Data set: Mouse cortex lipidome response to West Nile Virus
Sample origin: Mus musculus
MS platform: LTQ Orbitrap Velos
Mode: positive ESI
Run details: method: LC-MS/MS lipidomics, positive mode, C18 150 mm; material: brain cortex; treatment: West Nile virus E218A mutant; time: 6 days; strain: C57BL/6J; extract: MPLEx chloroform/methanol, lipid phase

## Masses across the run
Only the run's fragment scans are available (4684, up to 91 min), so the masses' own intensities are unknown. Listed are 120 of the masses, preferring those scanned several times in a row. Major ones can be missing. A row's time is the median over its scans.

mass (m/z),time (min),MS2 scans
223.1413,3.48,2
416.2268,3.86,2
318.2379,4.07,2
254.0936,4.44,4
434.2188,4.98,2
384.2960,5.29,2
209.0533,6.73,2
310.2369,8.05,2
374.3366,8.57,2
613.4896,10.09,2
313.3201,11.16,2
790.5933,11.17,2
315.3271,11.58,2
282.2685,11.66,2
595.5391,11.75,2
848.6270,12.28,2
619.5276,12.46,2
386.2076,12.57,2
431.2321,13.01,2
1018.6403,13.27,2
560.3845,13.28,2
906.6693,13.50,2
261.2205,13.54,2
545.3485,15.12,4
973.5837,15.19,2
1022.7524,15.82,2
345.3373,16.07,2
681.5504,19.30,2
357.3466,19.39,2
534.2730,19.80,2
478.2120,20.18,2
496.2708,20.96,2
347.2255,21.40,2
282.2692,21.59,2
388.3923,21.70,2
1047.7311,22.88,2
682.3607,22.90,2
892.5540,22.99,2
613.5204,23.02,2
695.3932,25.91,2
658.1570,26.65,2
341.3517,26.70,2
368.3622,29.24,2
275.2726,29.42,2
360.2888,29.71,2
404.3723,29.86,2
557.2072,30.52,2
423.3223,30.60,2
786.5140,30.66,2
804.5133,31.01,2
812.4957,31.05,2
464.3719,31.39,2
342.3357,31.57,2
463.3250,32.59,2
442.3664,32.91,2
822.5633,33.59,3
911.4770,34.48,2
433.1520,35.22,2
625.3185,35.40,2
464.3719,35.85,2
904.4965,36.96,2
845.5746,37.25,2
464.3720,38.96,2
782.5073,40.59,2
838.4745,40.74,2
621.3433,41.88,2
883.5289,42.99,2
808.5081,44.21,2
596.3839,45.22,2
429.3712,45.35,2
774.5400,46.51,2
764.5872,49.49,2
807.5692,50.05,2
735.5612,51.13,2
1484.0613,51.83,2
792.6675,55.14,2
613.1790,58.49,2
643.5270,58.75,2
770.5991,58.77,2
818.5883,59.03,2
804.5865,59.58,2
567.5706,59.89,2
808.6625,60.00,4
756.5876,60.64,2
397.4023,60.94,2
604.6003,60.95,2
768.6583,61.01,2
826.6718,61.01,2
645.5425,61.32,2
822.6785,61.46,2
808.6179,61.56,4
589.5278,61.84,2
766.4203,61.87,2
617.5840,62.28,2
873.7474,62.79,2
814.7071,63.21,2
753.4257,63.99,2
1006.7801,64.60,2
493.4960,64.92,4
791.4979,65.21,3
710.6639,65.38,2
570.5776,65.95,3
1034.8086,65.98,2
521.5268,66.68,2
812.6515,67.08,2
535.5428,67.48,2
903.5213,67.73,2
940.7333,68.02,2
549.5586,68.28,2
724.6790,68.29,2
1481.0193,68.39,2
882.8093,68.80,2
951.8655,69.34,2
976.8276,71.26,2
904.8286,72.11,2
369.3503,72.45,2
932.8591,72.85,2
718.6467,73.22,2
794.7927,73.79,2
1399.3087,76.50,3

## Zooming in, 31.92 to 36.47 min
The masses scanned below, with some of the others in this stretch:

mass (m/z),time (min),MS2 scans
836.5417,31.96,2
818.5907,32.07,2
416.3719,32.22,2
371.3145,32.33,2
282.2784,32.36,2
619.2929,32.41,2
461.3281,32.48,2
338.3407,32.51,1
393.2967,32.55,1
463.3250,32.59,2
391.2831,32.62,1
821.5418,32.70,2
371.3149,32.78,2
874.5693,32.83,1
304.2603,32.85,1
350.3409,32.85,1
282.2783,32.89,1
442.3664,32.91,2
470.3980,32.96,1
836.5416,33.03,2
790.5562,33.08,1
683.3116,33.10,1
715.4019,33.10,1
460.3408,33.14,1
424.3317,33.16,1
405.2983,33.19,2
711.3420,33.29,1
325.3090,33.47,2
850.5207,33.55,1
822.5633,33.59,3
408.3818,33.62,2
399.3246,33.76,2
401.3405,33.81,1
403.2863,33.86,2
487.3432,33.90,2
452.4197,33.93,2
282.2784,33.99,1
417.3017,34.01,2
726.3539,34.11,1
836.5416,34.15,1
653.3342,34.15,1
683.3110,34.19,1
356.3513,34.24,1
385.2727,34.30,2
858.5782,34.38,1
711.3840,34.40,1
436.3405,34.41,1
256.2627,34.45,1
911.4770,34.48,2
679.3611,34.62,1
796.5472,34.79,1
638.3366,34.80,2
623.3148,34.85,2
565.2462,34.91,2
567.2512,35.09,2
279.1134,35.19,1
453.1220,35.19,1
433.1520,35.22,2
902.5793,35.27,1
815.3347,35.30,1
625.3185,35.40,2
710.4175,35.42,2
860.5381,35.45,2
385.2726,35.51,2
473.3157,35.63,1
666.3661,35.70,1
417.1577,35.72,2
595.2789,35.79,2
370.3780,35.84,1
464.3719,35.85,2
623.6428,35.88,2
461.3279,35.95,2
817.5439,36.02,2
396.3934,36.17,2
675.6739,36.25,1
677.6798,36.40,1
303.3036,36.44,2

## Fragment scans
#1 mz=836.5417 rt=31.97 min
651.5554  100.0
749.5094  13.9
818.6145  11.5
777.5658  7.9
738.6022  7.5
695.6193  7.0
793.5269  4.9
The ion is C46H79NO10P+. Class: Glycerophospholipids. A better scan would help confirm this.
Peaks: 651.5554 = C40H75O6+; 749.5094 = C43H74O8P+

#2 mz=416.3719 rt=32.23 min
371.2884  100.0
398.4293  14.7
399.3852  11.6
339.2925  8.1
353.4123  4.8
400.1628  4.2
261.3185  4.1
Ion formula probably C24H50NO4+. Some main peaks are unassigned, so the spectrum may be mixed.

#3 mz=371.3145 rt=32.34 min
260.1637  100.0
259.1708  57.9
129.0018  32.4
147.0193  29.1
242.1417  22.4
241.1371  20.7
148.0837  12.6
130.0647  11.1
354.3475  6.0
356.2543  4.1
The ion is C22H43O4+. A better scan would help confirm this. Some main peaks are unassigned, so the spectrum may be mixed.

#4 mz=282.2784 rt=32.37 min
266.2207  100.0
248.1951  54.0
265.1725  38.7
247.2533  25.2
Ion formula probably C18H36NO+. A better scan would help confirm this. Some main peaks are unassigned, so the spectrum may be mixed.

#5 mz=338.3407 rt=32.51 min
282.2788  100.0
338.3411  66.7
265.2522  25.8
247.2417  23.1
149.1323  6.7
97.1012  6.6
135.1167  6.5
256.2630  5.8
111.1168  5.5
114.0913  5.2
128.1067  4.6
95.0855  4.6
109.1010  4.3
Likely formula C22H43NO ([M+H]+, ion C22H44NO+).
Peaks: 95.0855 = C7H11+; 97.1012 = C7H13+; 109.1010 = C8H13+; 111.1168 = C8H15+; 114.0913 = C6H12NO+; 128.1067 = C7H14NO+; 135.1167 = C10H15+; 149.1323 = C11H17+; 256.2630 = C16H34NO+; 265.2522 = C18H33O+; 282.2788 = C18H36NO+; 338.3411 = C22H44NO+ precursor
Chance of each structure for C22H43NO [M+H]+: N-tert-butyloctadec-9-enamide, CCCCCCCCC=CCCCCCCCC(=O)NC(C)(C)C, p=12%; none of these, p=88%

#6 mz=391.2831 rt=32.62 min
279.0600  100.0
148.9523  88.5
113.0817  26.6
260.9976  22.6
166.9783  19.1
Ion formula probably C24H39O4+. A better scan would help confirm this. Some main peaks are unassigned, so the spectrum may be mixed.

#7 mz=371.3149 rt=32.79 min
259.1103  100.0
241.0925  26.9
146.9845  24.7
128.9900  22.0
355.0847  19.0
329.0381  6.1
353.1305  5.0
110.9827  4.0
The ion is C22H43O4+. A better scan would help confirm this. Some main peaks are unassigned, so the spectrum may be mixed.

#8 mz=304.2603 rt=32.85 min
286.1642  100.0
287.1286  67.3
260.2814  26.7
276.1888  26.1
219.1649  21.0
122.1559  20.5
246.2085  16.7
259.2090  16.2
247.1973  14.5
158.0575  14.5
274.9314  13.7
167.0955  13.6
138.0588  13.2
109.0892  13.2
The ion is C18H35NNaO+. Another ion of the same compound would help confirm this. Some main peaks are unassigned, so the spectrum may be mixed.

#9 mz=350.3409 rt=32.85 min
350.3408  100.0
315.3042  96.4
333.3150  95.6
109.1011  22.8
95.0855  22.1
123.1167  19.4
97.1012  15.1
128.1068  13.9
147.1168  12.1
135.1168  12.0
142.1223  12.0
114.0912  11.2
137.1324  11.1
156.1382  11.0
A weak lead: FA 23:2 amide, C23H43NO, [M+H]+.
Peaks: 95.0855 = C7H11+; 97.1012 = C7H13+; 109.1011 = C8H13+; 114.0912 = C6H12NO+; 123.1167 = C9H15+; 128.1068 = C7H14NO+; 135.1168 = C10H15+; 137.1324 = C10H17+; 142.1223 = C8H16NO+; 147.1168 = C11H15+; 156.1382 = C9H18NO+; 315.3042 = C23H39+; 333.3150 = C23H41O+; 350.3408 = C23H44NO+ precursor

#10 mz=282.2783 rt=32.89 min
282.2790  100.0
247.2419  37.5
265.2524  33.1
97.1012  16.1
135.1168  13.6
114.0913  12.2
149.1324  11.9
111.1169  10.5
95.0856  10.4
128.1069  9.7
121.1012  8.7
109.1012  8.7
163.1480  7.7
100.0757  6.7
A weak lead: FA 18:1 amide, C18H35NO, [M+H]+.
Peaks: 95.0856 = C7H11+; 97.1012 = C7H13+; 100.0757 = C5H10NO+; 109.1012 = C8H13+; 111.1169 = C8H15+; 114.0913 = C6H12NO+; 121.1012 = C9H13+; 128.1069 = C7H14NO+; 135.1168 = C10H15+; 149.1324 = C11H17+; 247.2419 = C18H31+; 265.2524 = C18H33O+; 282.2790 = C18H36NO+ precursor

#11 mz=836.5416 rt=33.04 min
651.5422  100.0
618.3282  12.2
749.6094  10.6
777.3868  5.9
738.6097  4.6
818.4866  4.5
Ion formula probably C46H79NO10P+.

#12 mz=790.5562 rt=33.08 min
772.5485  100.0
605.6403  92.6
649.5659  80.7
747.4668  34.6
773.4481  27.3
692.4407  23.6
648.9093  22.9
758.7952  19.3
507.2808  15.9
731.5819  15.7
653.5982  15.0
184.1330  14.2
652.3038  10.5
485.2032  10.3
Ion formula probably C42H81NO10P+. Some main peaks are unassigned, so the spectrum may be mixed.

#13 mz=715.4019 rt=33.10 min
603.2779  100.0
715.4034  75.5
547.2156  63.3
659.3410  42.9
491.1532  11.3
Precursor loses C4H8 to 659.3410. Tentative formulas, best first: C40H59O11+, score 0.70; C33H64O14P+, score 0.24. Top candidate: [M+H]+ of C40H58O11. Under C40H59O11+: peaks explained: 659.3410 C36H51O11+, 603.2779 C32H43O11+, 547.2156 C28H35O11+, 491.1532 C24H27O11+. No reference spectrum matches.

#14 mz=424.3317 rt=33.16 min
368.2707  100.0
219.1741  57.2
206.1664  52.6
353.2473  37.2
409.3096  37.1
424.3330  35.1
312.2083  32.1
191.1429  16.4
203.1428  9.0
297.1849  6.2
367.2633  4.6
Precursor loses C4H8 to 368.2707. Tentative formulas, best first: C27H42N3O+, score 0.25; C25H47NO2P+, score 0.11. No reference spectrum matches.

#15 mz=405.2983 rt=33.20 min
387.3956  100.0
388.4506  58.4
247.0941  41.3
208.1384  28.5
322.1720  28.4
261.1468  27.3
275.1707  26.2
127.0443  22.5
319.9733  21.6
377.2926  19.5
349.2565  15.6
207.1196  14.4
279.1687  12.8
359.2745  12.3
Ion formula probably C25H41O4+. A better scan would help confirm this. Some main peaks are unassigned, so the spectrum may be mixed.

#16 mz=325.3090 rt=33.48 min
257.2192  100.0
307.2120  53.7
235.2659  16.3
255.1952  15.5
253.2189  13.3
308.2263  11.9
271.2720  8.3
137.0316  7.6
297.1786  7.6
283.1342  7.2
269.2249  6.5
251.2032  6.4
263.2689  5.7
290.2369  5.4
Ion formula probably C21H41O2+. A better scan would help confirm this. Some main peaks are unassigned, so the spectrum may be mixed.

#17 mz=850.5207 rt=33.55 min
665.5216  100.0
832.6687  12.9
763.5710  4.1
The ion is C46H77NO11P+. A better scan would help confirm this.

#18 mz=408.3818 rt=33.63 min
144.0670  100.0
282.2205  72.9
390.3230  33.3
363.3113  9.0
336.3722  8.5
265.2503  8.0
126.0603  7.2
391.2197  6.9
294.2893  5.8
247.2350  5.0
The ion is C26H50NO2+. A better scan would help confirm this. Some main peaks are unassigned, so the spectrum may be mixed.

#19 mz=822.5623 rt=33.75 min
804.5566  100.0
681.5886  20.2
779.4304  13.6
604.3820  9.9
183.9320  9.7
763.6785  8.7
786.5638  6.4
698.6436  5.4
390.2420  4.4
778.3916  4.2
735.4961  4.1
Likely the lipid PC 38:6;O (C46H80NO9P, [M+H]+). A better scan would help confirm this.
Peaks: 735.4961 = C42H72O8P+; 804.5566 = C46H79NO8P+

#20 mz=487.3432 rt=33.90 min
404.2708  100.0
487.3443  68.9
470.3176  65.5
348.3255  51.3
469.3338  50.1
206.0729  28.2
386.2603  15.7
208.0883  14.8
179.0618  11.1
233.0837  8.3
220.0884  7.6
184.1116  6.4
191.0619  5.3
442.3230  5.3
Precursor loses NH3 to 470.3176, H2O to 469.3338. Tentative formulas, best first: C30H48ClN2O+, score 0.27. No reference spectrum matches.

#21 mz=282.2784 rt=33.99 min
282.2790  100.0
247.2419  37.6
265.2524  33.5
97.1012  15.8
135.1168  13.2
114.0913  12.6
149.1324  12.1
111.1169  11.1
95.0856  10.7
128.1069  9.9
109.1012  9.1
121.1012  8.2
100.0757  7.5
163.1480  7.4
A weak lead: FA 18:1 amide, C18H35NO, [M+H]+.
Peaks: 95.0856 = C7H11+; 97.1012 = C7H13+; 100.0757 = C5H10NO+; 109.1012 = C8H13+; 111.1169 = C8H15+; 114.0913 = C6H12NO+; 121.1012 = C9H13+; 128.1069 = C7H14NO+; 135.1168 = C10H15+; 149.1324 = C11H17+; 247.2419 = C18H31+; 265.2524 = C18H33O+; 282.2790 = C18H36NO+ precursor

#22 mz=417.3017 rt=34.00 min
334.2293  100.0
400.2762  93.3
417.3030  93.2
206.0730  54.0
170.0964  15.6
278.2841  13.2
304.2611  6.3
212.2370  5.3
Precursor loses NH3 to 400.2762. By mass alone: 170.0964 C12H12N+. Tentative formulas, best first: C26H42ClN2+, score 0.35. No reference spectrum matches.

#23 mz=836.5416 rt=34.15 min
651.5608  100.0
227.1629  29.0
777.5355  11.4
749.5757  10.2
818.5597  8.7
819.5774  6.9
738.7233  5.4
The ion is C46H79NO10P+. Class: Glycerophospholipids. A better scan would help confirm this.
Peaks: 227.1629 = C13H23O3+

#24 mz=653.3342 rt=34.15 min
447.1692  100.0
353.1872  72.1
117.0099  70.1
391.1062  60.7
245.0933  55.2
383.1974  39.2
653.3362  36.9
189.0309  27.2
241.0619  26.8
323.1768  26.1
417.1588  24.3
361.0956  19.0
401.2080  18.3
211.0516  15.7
Ion formula probably C34H55O8P2+.
Peaks: 189.0309 = C7H10O4P+; 211.0516 = C10H12O3P+; 241.0619 = C11H14O4P+; 245.0933 = C11H18O4P+; 323.1768 = C18H28O3P+; 353.1872 = C19H30O4P+; 361.0956 = C15H23O6P2+; 383.1974 = C20H32O5P+; 391.1062 = C16H25O7P2+; 417.1588 = C19H31O6P2+; 447.1692 = C20H33O7P2+; 653.3362 = C34H55O8P2+ precursor

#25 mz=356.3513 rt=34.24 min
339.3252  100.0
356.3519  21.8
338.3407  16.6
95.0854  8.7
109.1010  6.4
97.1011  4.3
C22H45NO2, [M+H]+: Arachidoyl Ethanolamide or an isomer (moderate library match). C(CCC)CCCCCCCCCCCCCCCC(=O)NCCO Lipid shorthand: NAE 20:0. Chain, branch and double-bond positions are not determined. (Organic nitrogen compounds / Organonitrogen compounds).
Peaks: 95.0854 = C7H11+; 97.1011 = C7H13+; 109.1010 = C8H13+; 338.3407 = C22H44NO+; 339.3252 = C22H43O2+; 356.3519 = C22H46NO2+ precursor

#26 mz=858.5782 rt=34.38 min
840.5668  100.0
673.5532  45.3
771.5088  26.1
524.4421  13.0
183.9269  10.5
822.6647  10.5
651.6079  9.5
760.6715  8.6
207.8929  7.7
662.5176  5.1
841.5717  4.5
Ion formula probably C46H85NO11P+. A better scan would help confirm this.

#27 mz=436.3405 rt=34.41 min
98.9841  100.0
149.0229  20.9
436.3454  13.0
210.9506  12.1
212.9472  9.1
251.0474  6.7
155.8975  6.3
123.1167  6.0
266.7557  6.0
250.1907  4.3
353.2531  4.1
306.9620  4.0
Ion formula probably C26H46NO4+. Some main peaks are unassigned, so the spectrum may be mixed.

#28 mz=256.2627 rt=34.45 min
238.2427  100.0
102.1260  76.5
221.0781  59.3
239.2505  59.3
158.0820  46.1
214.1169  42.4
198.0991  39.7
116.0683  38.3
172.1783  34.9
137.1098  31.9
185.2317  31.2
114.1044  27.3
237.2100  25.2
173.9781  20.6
Ion formula probably C16H34NO+. Some main peaks are unassigned, so the spectrum may be mixed.

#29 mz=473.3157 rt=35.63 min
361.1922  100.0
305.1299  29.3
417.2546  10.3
Likely formula C29H45O3P ([M+H]+, ion C29H46O3P+). Class: Benzene and substituted derivatives.
Peaks: 305.1299 = C17H22O3P+; 361.1922 = C21H30O3P+; 417.2546 = C25H38O3P+
Chance of each structure for C29H45O3P [M+H]+: CC(C)(C)c1ccc(OP(C)(=O)Oc2ccc(C(C)(C)C)cc2C(C)(C)C)c(C(C)(C)C)c1, p=25%; bis(2,4-ditert-butylphenyl) methyl phosphite, COP(Oc1ccc(C(C)(C)C)cc1C(C)(C)C)Oc1ccc(C(C)(C)C)cc1C(C)(C)C, p=14%; Cc1cc(C(C)(C)C)c(OP(O)Oc2ccc(C(C)(C)C)cc2C(C)(C)C)c(C(C)(C)C)c1, p=11%; none of these, p=50%

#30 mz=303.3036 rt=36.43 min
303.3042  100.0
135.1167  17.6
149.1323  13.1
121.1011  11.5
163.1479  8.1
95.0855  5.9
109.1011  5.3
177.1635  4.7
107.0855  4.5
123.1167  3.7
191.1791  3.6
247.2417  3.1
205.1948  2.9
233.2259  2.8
The ion is C22H39+.
Peaks: 95.0855 = C7H11+; 107.0855 = C8H11+; 109.1011 = C8H13+; 121.1011 = C9H13+; 123.1167 = C9H15+; 135.1167 = C10H15+; 149.1323 = C11H17+; 163.1479 = C12H19+; 177.1635 = C13H21+; 191.1791 = C14H23+; 205.1948 = C15H25+; 233.2259 = C17H29+; 247.2417 = C18H31+; 303.3042 = C22H39+ precursor
Chance of each structure for C22H38 [M+H]+: CCC=CCC=CCC=CCC=CCCCCCCCCC (in silico), p=11%; none of these, p=89%

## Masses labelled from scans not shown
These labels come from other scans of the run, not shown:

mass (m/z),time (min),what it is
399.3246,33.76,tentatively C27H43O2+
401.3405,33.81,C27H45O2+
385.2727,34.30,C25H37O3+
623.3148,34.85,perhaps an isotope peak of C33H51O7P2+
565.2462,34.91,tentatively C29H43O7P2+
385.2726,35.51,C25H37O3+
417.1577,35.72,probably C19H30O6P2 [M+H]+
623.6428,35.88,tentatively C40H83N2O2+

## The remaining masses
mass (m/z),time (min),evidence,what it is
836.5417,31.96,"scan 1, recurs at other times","probably C46H79NO10P+ (perhaps background, or a peak's tail)"
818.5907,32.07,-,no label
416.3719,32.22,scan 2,tentatively C24H50NO4+ (the spectrum may be mixed)
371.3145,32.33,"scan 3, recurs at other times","probably C22H43O4+ (the spectrum may be mixed) (perhaps background, or a peak's tail)"
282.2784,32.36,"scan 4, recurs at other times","tentatively C18H36NO+ (the spectrum may be mixed) (perhaps background, or a peak's tail)"
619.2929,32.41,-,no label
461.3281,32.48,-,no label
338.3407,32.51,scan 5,probably C22H43NO [M+H]+
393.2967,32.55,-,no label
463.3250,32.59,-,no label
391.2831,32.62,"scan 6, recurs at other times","tentatively C24H39O4+ (the spectrum may be mixed) (perhaps background, or a peak's tail)"
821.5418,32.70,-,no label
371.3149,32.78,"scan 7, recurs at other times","probably C22H43O4+ (the spectrum may be mixed) (perhaps background, or a peak's tail)"
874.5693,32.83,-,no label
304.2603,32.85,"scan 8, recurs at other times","probably C18H35NNaO+ (the spectrum may be mixed) (perhaps background, or a peak's tail)"
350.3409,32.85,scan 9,"tentatively FA 23:2 amide, C23H43NO [M+H]+, usually a lab contaminant"
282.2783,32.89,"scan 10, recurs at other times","tentatively FA 18:1 amide, C18H35NO [M+H]+, usually a lab contaminant (perhaps background, or a peak's tail)"
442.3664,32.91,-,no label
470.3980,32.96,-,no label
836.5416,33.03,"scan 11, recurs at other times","tentatively C46H79NO10P+ (perhaps background, or a peak's tail)"
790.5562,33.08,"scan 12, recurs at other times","tentatively C42H81NO10P+ (the spectrum may be mixed) (perhaps background, or a peak's tail)"
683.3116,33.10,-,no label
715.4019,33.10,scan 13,no label
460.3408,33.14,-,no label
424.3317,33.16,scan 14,no label
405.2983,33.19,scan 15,tentatively C25H41O4+ (the spectrum may be mixed)
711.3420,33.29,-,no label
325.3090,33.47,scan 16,tentatively C21H41O2+ (the spectrum may be mixed)
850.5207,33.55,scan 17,probably C46H77NO11P+
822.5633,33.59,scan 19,"likely PC 38:6;O, C46H80NO9P [M+H]+"
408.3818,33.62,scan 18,probably C26H50NO2+ (the spectrum may be mixed)
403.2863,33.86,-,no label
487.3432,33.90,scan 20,no label
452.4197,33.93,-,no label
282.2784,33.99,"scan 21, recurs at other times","tentatively FA 18:1 amide, C18H35NO [M+H]+, usually a lab contaminant (perhaps background, or a peak's tail)"
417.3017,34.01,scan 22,no label
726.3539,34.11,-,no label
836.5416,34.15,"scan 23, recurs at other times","probably C46H79NO10P+ (perhaps background, or a peak's tail)"
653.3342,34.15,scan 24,tentatively C34H55O8P2+
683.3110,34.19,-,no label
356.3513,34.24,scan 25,"tentatively Arachidoyl Ethanolamide or an isomer, C22H45NO2 [M+H]+"
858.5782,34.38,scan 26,tentatively C46H85NO11P+
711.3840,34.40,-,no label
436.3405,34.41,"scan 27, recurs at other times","tentatively C26H46NO4+ (the spectrum may be mixed) (perhaps background, or a peak's tail)"
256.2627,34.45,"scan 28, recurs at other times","tentatively C16H34NO+ (the spectrum may be mixed) (perhaps background, or a peak's tail)"
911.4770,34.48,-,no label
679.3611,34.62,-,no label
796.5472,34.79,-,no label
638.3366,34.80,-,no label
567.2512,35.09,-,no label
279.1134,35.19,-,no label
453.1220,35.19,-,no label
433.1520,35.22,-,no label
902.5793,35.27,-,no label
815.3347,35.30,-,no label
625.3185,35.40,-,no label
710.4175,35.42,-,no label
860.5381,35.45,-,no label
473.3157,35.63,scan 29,probably C29H45O3P [M+H]+
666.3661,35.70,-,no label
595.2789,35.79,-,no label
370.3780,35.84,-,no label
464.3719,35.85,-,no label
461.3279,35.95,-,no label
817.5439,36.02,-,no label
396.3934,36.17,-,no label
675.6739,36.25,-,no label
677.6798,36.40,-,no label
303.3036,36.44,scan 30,C22H39+